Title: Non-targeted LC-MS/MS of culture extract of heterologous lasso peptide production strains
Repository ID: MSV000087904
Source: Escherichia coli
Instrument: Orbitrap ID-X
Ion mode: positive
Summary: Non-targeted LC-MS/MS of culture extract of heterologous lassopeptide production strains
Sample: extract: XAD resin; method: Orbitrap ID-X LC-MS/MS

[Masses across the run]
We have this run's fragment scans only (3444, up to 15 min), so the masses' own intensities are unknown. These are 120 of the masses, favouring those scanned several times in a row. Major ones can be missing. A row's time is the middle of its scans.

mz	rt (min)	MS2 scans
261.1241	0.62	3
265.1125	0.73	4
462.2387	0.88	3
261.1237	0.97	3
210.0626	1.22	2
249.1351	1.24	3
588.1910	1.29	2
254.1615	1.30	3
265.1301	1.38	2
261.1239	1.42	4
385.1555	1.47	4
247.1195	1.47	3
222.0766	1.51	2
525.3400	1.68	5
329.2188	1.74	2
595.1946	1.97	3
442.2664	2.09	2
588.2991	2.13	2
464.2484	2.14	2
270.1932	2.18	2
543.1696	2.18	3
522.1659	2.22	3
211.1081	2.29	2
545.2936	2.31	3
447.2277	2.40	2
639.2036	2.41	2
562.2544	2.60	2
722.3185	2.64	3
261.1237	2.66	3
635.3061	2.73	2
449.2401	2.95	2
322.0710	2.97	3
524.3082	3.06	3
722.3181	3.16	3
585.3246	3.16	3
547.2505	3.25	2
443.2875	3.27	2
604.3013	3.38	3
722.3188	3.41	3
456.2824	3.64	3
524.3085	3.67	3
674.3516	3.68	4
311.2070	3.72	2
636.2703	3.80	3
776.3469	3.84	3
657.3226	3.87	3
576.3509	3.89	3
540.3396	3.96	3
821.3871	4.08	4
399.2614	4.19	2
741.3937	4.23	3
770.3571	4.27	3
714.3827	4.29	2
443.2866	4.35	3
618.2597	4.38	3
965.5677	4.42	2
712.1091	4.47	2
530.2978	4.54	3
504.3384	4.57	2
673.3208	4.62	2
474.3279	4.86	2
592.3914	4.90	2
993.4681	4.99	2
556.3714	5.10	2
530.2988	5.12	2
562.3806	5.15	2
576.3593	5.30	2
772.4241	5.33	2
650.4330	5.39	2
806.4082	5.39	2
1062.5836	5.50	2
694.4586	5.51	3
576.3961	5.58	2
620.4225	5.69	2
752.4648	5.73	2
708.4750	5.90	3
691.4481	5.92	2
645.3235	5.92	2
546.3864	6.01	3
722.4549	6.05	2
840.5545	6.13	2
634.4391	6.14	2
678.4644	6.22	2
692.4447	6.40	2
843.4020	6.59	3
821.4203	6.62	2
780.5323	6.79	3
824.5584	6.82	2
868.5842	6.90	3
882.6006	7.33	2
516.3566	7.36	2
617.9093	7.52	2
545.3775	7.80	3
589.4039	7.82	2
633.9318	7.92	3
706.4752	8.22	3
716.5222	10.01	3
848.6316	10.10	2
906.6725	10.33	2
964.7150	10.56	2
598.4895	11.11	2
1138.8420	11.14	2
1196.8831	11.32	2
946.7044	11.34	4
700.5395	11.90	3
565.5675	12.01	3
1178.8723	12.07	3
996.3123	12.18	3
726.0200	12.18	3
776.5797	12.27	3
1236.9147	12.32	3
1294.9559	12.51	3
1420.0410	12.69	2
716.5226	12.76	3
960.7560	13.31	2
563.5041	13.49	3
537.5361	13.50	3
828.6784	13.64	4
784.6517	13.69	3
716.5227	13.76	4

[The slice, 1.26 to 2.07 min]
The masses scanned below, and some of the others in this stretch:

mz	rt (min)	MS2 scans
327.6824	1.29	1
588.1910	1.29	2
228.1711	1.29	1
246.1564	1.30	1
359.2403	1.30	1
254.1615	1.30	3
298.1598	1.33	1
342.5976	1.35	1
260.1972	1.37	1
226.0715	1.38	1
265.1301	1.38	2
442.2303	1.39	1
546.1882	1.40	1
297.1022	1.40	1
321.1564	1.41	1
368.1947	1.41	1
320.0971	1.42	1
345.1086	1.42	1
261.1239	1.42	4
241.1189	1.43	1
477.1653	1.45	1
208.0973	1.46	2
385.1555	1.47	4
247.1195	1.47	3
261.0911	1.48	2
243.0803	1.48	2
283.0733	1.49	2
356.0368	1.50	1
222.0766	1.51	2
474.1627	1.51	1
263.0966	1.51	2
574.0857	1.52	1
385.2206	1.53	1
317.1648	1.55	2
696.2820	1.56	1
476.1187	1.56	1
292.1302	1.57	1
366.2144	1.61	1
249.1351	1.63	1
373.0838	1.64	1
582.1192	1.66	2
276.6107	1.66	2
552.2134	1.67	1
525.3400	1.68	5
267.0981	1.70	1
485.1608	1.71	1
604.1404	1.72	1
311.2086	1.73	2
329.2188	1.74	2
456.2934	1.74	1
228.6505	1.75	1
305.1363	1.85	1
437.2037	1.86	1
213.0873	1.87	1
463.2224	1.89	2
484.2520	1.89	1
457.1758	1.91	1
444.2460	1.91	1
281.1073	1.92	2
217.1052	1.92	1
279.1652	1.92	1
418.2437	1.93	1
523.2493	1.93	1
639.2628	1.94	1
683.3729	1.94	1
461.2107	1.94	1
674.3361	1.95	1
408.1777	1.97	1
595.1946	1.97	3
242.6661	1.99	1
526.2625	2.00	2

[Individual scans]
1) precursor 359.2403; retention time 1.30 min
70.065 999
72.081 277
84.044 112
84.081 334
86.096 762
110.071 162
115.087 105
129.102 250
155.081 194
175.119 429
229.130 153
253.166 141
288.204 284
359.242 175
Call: [M+H]+ of C15H30N6O4; a weak lead is alanylisoleucylarginine, CCC(C)C(NC(=O)C(C)N)C(=O)NC(CCCN=C(N)N)C(=O)O or something close to it. (p = 0.51). Likely class: Polypeptides. This scan alone may not settle the call.
Assigned peaks:
- 359.242 C15H31N6O4+ precursor
- 253.166 C12H21N4O2+
- 229.130 C9H17N4O3+
- 175.119 C6H15N4O2+
- 155.081 C7H11N2O2+
- 129.102 C6H13N2O+
- 115.087 C5H11N2O+
- 110.071 C5H8N3+
- 86.096 C5H12N+
- 84.081 C5H10N+
- 84.044 C4H6NO+
- 72.081 C4H10N+
- 70.065 C4H8N+

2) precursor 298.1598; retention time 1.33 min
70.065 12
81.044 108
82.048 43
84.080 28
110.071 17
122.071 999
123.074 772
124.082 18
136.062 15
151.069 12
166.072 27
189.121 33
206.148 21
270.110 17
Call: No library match. No confident formula. Low-mass fragments fit 122.071 C6H8N3+, 81.044 C4H5N2+.

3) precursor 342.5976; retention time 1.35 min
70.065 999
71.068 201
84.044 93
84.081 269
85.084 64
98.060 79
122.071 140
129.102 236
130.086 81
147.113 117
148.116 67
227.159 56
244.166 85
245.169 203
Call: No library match. No confident formula. Low-mass fragments fit 130.086 C6H12NO2+, 129.102 C6H13N2O+, 122.071 C6H8N3+, 84.081 C5H10N+, 84.044 C4H6NO+, 70.065 C4H8N+.

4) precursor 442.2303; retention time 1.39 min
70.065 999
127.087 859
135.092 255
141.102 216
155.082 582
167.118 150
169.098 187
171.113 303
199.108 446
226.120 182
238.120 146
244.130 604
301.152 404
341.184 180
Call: Ion C19H32N5O7+, likely [M+H]+ of C19H31N5O7; structure open. (p = 0.91). Likely class: Polypeptides. This scan alone may not settle the call.
Assigned peaks:
- 244.130 C10H18N3O4+
- 199.108 C9H15N2O3+
- 171.113 C8H15N2O2+
- 169.098 C8H13N2O2+
- 167.118 C9H15N2O+
- 155.082 C7H11N2O2+
- 141.102 C7H13N2O+
- 135.092 C8H11N2+
- 127.087 C6H11N2O+
- 70.065 C4H8N+

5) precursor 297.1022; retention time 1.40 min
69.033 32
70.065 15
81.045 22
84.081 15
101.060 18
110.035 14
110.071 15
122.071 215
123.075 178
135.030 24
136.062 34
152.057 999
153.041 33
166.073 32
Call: Tentative composition C12H17N4O3S+. This scan alone may not settle the call.

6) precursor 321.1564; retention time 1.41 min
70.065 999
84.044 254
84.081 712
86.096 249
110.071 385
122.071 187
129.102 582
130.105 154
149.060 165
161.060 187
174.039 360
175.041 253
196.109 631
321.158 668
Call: Tentative composition C15H21N4O4+. This ion alone may not settle the call. (p = 0.50).
Assigned peaks:
- 321.158 C15H21N4O4+ precursor
- 196.109 C9H14N3O2+
- 174.039 C4H6N4O4+•
- 161.060 C10H9O2+
- 149.060 C9H9O2+
- 129.102 C6H13N2O+
- 122.071 C6H8N3+
- 110.071 C5H8N3+
- 86.096 C5H12N+
- 84.081 C5H10N+
- 84.044 C4H6NO+
- 70.065 C4H8N+

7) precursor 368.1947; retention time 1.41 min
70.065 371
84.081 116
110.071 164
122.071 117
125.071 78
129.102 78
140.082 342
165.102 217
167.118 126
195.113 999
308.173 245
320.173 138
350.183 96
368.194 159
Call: Tentative composition C16H26N5O5+. (p = 0.84).
Assigned peaks:
- 368.194 C16H26N5O5+ precursor
- 350.183 C16H24N5O4+ loss of H2O
- 320.173 C15H22N5O3+ loss of CH4O2
- 195.113 C10H15N2O2+
- 167.118 C9H15N2O+
- 165.102 C9H13N2O+
- 140.082 C6H10N3O+
- 129.102 C6H13N2O+
- 125.071 C6H9N2O+
- 122.071 C6H8N3+
- 110.071 C5H8N3+
- 84.081 C5H10N+
- 70.065 C4H8N+

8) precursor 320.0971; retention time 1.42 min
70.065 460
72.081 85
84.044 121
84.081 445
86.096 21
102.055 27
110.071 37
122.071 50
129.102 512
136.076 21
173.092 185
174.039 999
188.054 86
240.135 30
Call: Tentative composition C11H15N5NaO5+. This ion alone may not settle the call. (p = 0.63).
Assigned peaks:
- 188.054 C6H7N5NaO+
- 174.039 C5H5N5NaO+
- 173.092 C7H13N2O3+
- 129.102 C6H13N2O+
- 122.071 C6H8N3+
- 84.081 C5H10N+
- 84.044 C4H6NO+
- 72.081 C4H10N+
- 70.065 C4H8N+

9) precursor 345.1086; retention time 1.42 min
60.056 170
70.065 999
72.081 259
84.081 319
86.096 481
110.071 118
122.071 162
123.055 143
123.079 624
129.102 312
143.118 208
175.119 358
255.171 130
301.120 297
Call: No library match. No confident formula. Low-mass fragments fit 143.118 C7H15N2O+, 129.102 C6H13N2O+, 123.055 C6H7N2O+, 122.071 C6H8N3+, 110.071 C5H8N3+, 86.096 C5H12N+, 84.081 C5H10N+, 72.081 C4H10N+, 70.065 C4H8N+.

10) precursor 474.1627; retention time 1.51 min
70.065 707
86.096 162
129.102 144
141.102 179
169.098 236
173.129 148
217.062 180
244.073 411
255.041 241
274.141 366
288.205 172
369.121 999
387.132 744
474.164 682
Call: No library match. Candidate ion formulas, none certain: C21H24N5O8+ 0.11. Low-mass fragments fit 141.102 C7H13N2O+, 129.102 C6H13N2O+, 86.096 C5H12N+, 70.065 C4H8N+.

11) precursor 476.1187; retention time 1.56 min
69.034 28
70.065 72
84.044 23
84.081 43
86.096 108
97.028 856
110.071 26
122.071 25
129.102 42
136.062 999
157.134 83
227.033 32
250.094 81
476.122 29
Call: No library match. Candidate ion formulas, none certain: C16H23N5O10P+ 0.44. Low-mass fragments fit 157.134 C8H17N2O+, 136.062 C5H6N5+, 97.028 C5H5O2+, 86.096 C5H12N+, 70.065 C4H8N+.

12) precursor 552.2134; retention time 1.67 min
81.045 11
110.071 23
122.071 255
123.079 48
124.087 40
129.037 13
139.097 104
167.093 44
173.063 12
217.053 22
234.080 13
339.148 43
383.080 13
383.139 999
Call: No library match. No confident formula. Low-mass fragments fit 139.097 C6H11N4+, 122.071 C6H8N3+.

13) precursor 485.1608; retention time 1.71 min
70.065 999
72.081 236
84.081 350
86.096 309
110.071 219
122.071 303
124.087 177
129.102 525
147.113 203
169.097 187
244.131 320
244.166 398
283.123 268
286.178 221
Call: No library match. Candidate ion formulas, none certain: C22H25N6O5S+ 0.08. Low-mass fragments fit 169.097 C8H13N2O2+, 147.113 C6H15N2O2+, 129.102 C6H13N2O+, 122.071 C6H8N3+, 110.071 C5H8N3+, 86.096 C5H12N+, 84.081 C5H10N+, 72.081 C4H10N+, 70.065 C4H8N+.

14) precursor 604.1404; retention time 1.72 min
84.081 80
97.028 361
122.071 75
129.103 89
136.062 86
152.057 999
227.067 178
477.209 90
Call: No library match. No confident formula. Low-mass fragments fit 136.062 C5H6N5+, 129.103 C6H13N2O+, 122.071 C6H8N3+, 97.028 C5H5O2+, 84.081 C5H10N+.

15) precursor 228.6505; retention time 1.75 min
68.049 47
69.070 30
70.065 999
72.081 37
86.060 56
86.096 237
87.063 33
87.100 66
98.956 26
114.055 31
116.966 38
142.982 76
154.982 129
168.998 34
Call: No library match. No confident formula.

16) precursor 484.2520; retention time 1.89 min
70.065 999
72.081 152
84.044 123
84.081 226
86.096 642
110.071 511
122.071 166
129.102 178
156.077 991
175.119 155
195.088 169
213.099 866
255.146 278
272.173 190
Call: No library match. No confident formula. Low-mass fragments fit 122.071 C6H8N3+, 110.071 C5H8N3+, 86.096 C5H12N+, 84.081 C5H10N+, 84.044 C4H6NO+, 72.081 C4H10N+, 70.065 C4H8N+.

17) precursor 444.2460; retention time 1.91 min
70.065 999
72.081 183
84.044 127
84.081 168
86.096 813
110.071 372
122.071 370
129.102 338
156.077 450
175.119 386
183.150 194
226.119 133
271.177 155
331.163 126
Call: Ion C19H34N5O7+, likely [M+H]+ of C19H33N5O7; structure open. (p = 0.86).
Assigned peaks:
- 271.177 C12H23N4O3+
- 226.119 C10H16N3O3+
- 183.150 C10H19N2O+
- 175.119 C6H15N4O2+
- 156.077 C6H10N3O2+
- 129.102 C6H13N2O+
- 122.071 C6H8N3+
- 110.071 C5H8N3+
- 86.096 C5H12N+
- 84.081 C5H10N+
- 84.044 C4H6NO+
- 72.081 C4H10N+
- 70.065 C4H8N+

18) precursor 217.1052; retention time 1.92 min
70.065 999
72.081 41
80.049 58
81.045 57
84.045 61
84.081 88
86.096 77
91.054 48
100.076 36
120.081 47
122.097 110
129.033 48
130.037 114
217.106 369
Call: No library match. No confident formula. Low-mass fragments fit 122.097 C8H12N+, 86.096 C5H12N+, 84.081 C5H10N+, 84.045 C4H6NO+, 81.045 C4H5N2+, 80.049 C5H6N+, 70.065 C4H8N+.

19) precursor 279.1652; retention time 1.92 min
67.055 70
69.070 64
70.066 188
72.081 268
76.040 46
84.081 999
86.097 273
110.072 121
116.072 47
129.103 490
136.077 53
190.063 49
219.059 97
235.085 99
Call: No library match. No confident formula. Low-mass fragments fit 86.097 C5H12N+, 84.081 C5H10N+, 72.081 C4H10N+, 70.066 C4H8N+, 69.070 C5H9+, 67.055 C5H7+.

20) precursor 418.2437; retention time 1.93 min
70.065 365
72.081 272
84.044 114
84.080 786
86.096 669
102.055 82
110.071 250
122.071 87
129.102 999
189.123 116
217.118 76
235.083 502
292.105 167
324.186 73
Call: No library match. No confident formula. Low-mass fragments fit 122.071 C6H8N3+, 110.071 C5H8N3+, 102.055 C4H8NO2+, 86.096 C5H12N+, 84.080 C5H10N+, 84.044 C4H6NO+, 72.081 C4H10N+, 70.065 C4H8N+.

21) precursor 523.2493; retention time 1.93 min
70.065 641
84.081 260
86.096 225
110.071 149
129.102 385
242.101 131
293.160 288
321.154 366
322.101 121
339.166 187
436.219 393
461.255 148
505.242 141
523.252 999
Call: Ion C21H36N6NaO8+, likely [M+Na]+ of C21H36N6O8; structure open. (p = 0.90). Likely class: Polypeptides. This scan alone may not settle the call.
Assigned peaks:
- 523.252 C21H36N6NaO8+ precursor
- 436.219 C20H30N5O6+
- 339.166 C15H23N4O5+
- 322.101 C12H17N3NaO6+
- 129.102 C6H13N2O+
- 110.071 C5H8N3+
- 86.096 C5H12N+
- 84.081 C5H10N+
- 70.065 C4H8N+

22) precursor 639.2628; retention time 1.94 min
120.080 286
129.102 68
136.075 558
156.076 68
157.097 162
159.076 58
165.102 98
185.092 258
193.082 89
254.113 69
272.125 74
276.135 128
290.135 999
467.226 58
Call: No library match. No confident formula. Low-mass fragments fit 159.076 C6H11N2O3+, 156.076 C6H10N3O2+, 120.080 C8H10N+.

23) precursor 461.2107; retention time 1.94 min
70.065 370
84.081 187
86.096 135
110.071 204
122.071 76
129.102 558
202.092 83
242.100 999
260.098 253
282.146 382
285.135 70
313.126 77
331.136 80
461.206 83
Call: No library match. Candidate ion formulas, none certain: C19H30N6NaO6+ 0.27. Low-mass fragments fit 122.071 C6H8N3+, 110.071 C5H8N3+, 86.096 C5H12N+, 84.081 C5H10N+, 70.065 C4H8N+.

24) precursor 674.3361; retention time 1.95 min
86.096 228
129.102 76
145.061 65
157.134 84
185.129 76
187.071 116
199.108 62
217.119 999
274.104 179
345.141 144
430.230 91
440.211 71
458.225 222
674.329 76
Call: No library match. No confident formula. Low-mass fragments fit 157.134 C8H17N2O+, 145.061 C5H9N2O3+, 86.096 C5H12N+.

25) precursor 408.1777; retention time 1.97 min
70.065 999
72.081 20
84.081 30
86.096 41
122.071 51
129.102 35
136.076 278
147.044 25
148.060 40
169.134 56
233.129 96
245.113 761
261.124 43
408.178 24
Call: Likely Tyr-Pro-Glu, NC(Cc1ccc(O)cc1)C(=O)N1CCCC1C(=O)NC(CCC(=O)O)C(=O)O or a close isomer (C19H25N3O7, [M+H]+). (p = 0.77). Likely class: Polypeptides.
Assigned peaks:
- 408.178 C19H26N3O7+ precursor
- 261.124 C14H17N2O3+
- 245.113 C10H17N2O5+
- 233.129 C13H17N2O2+
- 169.134 C9H17N2O+
- 136.076 C8H10NO+
- 122.071 C6H8N3+
- 86.096 C5H12N+
- 70.065 C4H8N+

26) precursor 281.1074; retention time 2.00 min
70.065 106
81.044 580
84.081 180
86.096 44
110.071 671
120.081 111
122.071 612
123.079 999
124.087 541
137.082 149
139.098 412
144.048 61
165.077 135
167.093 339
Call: Ion C12H17N4O2S+, likely [M+H]+ of C12H16N4O2S; structure open. (p = 0.86).
Chance of each structure for C12H16N4O2S [M+H]+:
- Cc1ncc(Cn2c(C)c(CCO)sc2=O)c(N)n1: 0.20
- other: 0.80
Assigned peaks:
- 167.093 C7H11N4O+
- 165.077 C7H9N4O+
- 144.048 C6H10NOS+
- 139.098 C6H11N4+
- 137.082 C6H9N4+
- 124.087 C6H10N3+
- 123.079 C6H9N3+•
- 122.071 C6H8N3+
- 120.081 C8H10N+
- 110.071 C5H8N3+
- 86.096 C5H12N+
- 84.081 C5H10N+
- 81.044 C4H5N2+
- 70.065 C4H8N+

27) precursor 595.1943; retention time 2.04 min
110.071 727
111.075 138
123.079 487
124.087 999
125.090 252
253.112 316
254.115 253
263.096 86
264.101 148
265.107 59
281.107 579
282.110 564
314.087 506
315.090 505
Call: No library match. No confident formula. Low-mass fragments fit 124.087 C6H10N3+, 110.071 C5H8N3+.

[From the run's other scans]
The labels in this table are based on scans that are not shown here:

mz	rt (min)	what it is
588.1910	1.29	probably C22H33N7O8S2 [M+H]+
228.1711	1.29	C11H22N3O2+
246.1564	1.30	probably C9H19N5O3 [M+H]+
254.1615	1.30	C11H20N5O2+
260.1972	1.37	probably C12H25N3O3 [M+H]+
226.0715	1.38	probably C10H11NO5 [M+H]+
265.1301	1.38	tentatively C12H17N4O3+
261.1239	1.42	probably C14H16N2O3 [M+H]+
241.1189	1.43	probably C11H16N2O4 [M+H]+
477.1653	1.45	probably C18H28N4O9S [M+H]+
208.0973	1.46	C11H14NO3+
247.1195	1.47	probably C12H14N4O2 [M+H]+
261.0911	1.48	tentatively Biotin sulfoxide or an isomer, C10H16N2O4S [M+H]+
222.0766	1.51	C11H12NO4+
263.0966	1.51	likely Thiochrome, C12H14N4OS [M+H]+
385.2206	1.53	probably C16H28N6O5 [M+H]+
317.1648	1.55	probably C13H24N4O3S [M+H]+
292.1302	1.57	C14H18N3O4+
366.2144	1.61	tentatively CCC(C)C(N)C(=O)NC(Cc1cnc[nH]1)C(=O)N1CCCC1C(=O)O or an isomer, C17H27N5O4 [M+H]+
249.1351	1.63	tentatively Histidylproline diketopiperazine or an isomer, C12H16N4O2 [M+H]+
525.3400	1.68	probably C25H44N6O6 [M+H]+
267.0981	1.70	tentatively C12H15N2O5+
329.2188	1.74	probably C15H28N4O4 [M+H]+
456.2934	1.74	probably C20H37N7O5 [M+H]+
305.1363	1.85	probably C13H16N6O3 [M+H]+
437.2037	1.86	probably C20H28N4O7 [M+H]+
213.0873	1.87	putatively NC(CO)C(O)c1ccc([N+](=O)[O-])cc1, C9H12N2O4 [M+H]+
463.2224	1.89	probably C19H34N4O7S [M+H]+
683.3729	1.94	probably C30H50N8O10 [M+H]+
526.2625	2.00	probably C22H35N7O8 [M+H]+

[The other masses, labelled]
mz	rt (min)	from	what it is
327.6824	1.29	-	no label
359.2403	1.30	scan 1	tentatively alanylisoleucylarginine or an isomer, C15H30N6O4 [M+H]+
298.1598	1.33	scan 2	no label
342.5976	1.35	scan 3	no label
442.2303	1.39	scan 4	probably C19H31N5O7 [M+H]+
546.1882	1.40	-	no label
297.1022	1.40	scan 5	tentatively C12H17N4O3S+
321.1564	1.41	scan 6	tentatively C15H21N4O4+
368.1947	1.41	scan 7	tentatively C16H26N5O5+
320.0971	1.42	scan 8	tentatively C11H15N5NaO5+
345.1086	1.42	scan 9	no label
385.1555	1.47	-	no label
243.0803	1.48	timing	probably [M+H-H2O]+ of the molecule that gives 261.0911 (tentatively Biotin sulfoxide or an isomer)
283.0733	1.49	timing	probably [M+Na]+ of the molecule that gives 261.0911 (tentatively Biotin sulfoxide or an isomer)
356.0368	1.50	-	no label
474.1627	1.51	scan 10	no label
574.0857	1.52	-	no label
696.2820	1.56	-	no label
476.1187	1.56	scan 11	no label
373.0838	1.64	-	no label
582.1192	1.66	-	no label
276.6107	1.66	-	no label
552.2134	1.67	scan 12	no label
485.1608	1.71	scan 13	no label
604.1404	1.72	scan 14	no label
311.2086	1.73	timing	probably [M+H-H2O]+ of the molecule that gives 329.2188 (C15H28N4O4)
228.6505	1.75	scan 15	no label
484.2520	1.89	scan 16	no label
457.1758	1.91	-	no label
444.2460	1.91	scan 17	probably C19H33N5O7 [M+H]+
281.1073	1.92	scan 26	probably C12H16N4O2S [M+H]+
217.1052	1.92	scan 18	no label
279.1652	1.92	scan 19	no label
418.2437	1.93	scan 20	no label
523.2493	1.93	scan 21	probably C21H36N6O8 [M+Na]+
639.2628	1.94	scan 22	no label
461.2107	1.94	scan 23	no label
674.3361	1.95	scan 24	no label
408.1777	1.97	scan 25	likely Tyr-Pro-Glu or an isomer, C19H25N3O7 [M+H]+
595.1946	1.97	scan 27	no label
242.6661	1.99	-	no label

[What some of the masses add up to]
- At 1.48 min, 3 masses probably come from one molecule, tentatively Biotin sulfoxide or an isomer (C10H16N2O4S): 261.0911 [M+H]+, 283.0733 [M+Na]+ and 243.0803 [M+H-H2O]+.
- At 1.74 min, 2 masses probably come from one molecule, C15H28N4O4: 329.2188 [M+H]+ and 311.2086 [M+H-H2O]+.